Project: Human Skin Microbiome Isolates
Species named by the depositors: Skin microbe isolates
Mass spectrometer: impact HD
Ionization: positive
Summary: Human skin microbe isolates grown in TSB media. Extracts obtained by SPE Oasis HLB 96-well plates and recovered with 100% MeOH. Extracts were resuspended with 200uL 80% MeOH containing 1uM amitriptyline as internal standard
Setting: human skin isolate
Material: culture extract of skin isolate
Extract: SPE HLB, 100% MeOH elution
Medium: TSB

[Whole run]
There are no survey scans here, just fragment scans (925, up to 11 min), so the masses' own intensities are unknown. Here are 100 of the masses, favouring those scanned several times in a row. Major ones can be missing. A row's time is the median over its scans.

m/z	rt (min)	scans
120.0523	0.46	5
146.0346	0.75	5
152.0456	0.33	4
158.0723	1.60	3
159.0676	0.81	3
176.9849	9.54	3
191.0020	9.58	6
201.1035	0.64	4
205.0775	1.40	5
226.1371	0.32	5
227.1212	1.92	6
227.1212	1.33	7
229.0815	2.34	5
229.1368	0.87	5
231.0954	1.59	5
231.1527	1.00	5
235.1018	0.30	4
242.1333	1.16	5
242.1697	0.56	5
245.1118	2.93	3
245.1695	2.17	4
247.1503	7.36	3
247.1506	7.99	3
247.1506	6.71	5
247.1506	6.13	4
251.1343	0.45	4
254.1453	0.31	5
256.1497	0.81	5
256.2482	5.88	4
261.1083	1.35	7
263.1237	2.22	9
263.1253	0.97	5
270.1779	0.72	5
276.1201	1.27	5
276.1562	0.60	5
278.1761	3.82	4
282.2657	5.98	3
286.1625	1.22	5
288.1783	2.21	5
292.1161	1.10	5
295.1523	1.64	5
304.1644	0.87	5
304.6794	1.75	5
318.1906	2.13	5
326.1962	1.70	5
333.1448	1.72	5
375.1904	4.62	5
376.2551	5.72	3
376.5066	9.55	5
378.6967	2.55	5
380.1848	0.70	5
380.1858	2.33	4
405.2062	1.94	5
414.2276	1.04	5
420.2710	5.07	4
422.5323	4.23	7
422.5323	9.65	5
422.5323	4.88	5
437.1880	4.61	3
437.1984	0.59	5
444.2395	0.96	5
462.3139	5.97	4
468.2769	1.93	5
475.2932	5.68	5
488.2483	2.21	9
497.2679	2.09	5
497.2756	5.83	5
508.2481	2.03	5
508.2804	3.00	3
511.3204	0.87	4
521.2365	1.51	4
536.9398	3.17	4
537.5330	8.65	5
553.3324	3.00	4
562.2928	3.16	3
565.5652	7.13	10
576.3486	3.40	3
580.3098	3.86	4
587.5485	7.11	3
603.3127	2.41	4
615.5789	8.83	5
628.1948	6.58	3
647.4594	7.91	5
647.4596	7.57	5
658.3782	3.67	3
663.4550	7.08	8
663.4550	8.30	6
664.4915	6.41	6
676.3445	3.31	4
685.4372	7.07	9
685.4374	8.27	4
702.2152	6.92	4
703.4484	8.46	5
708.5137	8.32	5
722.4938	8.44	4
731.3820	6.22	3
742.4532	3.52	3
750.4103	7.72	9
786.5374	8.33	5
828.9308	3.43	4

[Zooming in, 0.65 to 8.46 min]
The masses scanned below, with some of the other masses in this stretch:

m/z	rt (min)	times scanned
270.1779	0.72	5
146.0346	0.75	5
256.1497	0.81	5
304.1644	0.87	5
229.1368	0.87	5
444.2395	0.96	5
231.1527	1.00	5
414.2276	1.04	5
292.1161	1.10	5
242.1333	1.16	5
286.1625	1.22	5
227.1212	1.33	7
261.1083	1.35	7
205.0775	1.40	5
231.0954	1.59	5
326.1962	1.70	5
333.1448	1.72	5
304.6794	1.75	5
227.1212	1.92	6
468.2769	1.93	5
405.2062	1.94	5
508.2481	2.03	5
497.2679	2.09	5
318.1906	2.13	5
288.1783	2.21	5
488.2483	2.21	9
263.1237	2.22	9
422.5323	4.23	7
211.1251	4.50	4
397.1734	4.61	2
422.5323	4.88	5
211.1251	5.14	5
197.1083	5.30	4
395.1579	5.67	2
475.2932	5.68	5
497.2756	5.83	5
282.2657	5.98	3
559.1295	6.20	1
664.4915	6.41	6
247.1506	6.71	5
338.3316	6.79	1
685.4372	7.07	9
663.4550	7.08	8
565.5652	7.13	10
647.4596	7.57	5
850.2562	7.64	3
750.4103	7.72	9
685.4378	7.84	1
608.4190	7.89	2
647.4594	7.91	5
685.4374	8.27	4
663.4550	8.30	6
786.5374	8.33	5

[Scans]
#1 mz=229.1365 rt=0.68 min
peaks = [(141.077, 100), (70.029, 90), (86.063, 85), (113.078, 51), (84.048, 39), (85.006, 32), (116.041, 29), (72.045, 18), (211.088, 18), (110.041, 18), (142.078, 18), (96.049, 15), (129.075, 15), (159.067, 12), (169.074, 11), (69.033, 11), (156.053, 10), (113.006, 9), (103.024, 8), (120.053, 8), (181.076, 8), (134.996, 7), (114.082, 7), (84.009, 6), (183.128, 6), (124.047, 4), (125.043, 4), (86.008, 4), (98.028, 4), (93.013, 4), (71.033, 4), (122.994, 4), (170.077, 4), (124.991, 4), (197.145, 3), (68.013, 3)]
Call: Fragments with one fitting formula: 70.029 C3H4NO+, 69.033 C4H5O+. No confident formula. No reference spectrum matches.

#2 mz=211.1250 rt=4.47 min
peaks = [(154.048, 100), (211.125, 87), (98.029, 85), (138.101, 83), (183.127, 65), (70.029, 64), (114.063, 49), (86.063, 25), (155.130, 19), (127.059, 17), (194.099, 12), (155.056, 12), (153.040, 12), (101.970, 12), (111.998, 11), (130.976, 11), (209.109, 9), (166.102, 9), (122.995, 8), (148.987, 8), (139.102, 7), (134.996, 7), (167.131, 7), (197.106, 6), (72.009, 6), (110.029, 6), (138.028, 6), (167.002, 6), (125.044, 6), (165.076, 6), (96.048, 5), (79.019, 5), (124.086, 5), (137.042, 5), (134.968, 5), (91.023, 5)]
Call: Precursor loses NH3 to 194.099. No confident formula. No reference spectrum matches.

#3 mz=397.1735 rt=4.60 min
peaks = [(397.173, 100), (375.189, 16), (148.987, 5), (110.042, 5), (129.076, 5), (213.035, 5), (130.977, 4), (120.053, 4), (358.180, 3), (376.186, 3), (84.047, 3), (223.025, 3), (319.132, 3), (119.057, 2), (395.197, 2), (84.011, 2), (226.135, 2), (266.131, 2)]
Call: Best ion formula, uncertain: C20H26N2NaO5+. A better scan would help confirm this.

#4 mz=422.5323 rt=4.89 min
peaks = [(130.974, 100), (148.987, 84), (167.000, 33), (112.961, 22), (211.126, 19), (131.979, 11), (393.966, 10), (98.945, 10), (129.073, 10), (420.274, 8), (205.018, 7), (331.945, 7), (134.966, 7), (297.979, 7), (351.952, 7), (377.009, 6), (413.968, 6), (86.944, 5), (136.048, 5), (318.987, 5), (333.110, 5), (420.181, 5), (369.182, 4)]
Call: Likely inorganic or metal-containing ion.

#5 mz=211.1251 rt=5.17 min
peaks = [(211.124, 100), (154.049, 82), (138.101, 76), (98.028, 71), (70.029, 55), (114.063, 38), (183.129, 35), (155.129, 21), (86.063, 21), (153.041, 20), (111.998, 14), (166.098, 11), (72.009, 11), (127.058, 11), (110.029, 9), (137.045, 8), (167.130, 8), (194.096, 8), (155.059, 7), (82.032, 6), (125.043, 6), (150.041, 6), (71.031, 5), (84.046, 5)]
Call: Precursor loses CO to 183.129. No confident formula. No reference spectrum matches.

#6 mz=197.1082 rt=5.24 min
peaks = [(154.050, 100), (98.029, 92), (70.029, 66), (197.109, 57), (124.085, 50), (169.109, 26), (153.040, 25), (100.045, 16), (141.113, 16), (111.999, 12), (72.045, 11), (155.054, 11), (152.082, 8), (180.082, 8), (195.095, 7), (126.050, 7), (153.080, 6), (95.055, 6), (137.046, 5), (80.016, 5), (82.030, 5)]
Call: No confident formula. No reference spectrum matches.

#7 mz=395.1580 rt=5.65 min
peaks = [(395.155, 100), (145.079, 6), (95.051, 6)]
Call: Best ion formula, uncertain: C20H24N2NaO5+. A better scan would help confirm this.

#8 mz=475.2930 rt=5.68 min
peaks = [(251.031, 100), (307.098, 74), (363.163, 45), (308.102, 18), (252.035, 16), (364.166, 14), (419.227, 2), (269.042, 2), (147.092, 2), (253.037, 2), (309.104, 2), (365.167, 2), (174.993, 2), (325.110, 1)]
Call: Best ion formula, uncertain: C26H35N8O+. This ion alone may not settle the call. Some main peaks are unassigned, so the spectrum may be mixed.

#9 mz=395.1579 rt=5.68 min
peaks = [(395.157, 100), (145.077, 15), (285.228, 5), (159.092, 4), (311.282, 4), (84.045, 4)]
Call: Best ion formula, uncertain: C20H24N2NaO5+. A better scan would help confirm this.
Annotated peaks: 395.157 precursor | 159.092 C10H11N2+ | 145.077 C9H9N2+ | 84.045 C4H6NO+

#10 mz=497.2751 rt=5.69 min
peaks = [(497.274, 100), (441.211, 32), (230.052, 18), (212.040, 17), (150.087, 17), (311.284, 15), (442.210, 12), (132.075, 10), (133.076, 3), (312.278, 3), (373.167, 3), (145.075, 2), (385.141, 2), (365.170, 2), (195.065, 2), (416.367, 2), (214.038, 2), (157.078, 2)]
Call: Best ion formula, uncertain: C26H34N8NaO+. A better scan would help confirm this.

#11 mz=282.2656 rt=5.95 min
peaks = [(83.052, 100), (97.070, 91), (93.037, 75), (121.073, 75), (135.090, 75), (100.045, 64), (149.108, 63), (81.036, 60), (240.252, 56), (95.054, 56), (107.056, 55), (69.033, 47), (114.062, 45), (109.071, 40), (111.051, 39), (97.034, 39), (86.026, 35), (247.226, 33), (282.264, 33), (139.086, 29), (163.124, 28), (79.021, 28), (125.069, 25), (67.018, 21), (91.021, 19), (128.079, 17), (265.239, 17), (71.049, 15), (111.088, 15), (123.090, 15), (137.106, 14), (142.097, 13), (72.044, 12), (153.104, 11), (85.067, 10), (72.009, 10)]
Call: Precursor loses NH3 to 265.239. Fragments with one fitting formula: 72.044 C3H6NO+, 72.009 C2H2NO2+, 71.049 C4H7O+, 69.033 C4H5O+, 67.018 C4H3O+. No confident formula. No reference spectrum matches.

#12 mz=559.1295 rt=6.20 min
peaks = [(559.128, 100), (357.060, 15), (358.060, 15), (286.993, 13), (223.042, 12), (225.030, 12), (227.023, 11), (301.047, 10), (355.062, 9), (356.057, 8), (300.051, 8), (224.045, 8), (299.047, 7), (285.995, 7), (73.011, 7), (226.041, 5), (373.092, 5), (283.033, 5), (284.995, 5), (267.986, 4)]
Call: Best ion formula, uncertain: C26H25ClN6NaO3S+. A better scan would help confirm this.
Chance of each structure for C26H25ClN6O3S [M+Na]+: N#CCCN(C1CCCC1)S(=O)(=O)c1ccc(Nc2ncc3c(n2)-c2ccc(Cl)cc2NC(=O)C3)cc1 (0.08) | [C-]#[N+]CCN(C1CCCC1)S(=O)(=O)c1ccc(Nc2ncc3c(n2)-c2ccc(Cl)cc2NC(=O)C3)cc1 (0.03) | not listed (0.89)
Annotated peaks: 559.128 precursor | 373.092 C15H17ClN5NaO3+• | 73.011 C3H5S+

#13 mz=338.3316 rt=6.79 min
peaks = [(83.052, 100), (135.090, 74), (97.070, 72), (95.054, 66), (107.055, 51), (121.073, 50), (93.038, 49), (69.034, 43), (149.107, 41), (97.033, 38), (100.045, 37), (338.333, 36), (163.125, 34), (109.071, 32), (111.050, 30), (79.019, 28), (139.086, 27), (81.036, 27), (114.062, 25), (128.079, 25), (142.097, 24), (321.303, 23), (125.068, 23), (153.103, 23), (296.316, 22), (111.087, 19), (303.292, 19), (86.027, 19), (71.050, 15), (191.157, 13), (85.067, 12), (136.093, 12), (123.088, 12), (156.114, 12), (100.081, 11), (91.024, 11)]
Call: Precursor loses NH3 to 321.303. Fragments with one fitting formula: 69.034 C4H5O+. No confident formula. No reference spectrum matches.

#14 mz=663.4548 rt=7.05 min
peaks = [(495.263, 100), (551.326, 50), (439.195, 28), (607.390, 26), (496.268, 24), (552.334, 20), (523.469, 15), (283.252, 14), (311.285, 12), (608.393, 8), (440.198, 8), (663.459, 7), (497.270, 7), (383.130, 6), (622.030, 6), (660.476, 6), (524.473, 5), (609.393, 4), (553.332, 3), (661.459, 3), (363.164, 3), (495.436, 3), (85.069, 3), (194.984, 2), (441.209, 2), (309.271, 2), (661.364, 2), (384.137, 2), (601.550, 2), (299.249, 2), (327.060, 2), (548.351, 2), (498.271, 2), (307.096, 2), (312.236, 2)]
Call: Composition C42H64O4P+; not identified further. A better scan would help confirm this.

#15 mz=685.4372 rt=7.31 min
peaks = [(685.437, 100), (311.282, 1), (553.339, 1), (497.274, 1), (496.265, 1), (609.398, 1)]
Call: Best ion formula, uncertain: C37H67O7P2+. A better scan would help confirm this.

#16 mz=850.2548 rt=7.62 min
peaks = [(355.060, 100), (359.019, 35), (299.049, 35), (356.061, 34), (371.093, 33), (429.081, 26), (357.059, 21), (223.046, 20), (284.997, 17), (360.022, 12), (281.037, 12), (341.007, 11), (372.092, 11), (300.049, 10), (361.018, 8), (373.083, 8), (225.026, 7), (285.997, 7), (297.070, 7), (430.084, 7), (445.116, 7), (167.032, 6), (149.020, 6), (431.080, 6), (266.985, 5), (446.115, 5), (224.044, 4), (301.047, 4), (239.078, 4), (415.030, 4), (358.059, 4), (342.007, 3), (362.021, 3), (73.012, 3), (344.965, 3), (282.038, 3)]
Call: Best ion formula, uncertain: C42H44NO18+. This ion alone may not settle the call.
Annotated peaks: 429.081 C21H17O10+ | 372.092 C15H18NO10+ | 361.018 C16H9O10+ | 284.997 C6H7NO12+• | 281.037 C8H11NO10+•

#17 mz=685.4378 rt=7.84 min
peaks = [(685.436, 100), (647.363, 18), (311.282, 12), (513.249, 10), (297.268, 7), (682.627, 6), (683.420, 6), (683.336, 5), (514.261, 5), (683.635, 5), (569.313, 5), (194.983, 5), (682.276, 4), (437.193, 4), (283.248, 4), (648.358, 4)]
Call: Composition C42H63NaO4P+; not identified further. This ion alone may not settle the call.

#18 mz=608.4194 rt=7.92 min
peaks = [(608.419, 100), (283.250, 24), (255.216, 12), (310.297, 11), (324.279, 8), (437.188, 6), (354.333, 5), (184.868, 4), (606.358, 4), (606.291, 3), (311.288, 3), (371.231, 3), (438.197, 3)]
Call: Best ion formula, uncertain: C31H64NO6P2+. A better scan would help confirm this.

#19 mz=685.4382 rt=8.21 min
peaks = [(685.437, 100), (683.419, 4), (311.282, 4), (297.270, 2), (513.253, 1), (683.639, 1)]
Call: Best ion formula, uncertain: C42H63NaO4P+. This ion alone may not settle the call.

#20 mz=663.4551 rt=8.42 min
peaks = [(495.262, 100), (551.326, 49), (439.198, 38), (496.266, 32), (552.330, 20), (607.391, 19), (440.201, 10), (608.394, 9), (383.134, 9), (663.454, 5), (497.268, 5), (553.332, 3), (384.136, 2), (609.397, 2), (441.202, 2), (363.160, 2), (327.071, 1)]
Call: Composition C42H64O4P+; not identified further. A better scan would help confirm this.

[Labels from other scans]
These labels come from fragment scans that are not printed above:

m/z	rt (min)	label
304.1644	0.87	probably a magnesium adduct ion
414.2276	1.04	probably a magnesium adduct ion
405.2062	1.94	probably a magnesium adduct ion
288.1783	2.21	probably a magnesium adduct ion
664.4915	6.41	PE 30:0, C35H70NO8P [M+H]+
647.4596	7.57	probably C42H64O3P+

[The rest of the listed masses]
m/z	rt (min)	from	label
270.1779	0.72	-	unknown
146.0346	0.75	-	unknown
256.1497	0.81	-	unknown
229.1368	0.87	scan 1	unknown
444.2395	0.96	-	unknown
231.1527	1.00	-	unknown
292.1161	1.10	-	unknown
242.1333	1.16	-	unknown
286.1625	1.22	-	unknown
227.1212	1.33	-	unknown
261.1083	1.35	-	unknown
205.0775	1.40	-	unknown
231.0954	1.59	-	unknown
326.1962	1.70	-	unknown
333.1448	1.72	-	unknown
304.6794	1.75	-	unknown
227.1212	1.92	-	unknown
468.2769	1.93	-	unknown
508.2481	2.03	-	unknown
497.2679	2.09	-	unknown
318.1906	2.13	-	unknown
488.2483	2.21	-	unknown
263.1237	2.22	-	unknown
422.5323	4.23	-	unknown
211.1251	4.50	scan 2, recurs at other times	unknown (perhaps background, or a peak's tail)
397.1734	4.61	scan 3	tentatively C20H26N2NaO5+
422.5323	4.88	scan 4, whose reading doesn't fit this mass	unknown
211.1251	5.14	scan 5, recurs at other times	unknown (perhaps background, or a peak's tail)
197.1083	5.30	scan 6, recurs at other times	unknown (perhaps background, or a peak's tail)
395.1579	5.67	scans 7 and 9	tentatively C20H24N2NaO5+
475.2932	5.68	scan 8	tentatively C26H35N8O+ (the spectrum may be mixed)
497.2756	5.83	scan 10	tentatively C26H34N8NaO+
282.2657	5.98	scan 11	unknown
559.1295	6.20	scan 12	tentatively C26H25ClN6NaO3S+
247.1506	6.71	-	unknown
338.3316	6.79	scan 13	unknown
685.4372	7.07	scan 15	tentatively C37H67O7P2+
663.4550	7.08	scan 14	probably C42H64O4P+
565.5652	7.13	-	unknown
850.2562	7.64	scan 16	tentatively C42H44NO18+
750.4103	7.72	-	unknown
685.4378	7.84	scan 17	probably C42H63NaO4P+
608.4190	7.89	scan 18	tentatively C31H64NO6P2+
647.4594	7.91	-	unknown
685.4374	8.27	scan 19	tentatively C42H63NaO4P+
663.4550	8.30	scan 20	probably C42H64O4P+
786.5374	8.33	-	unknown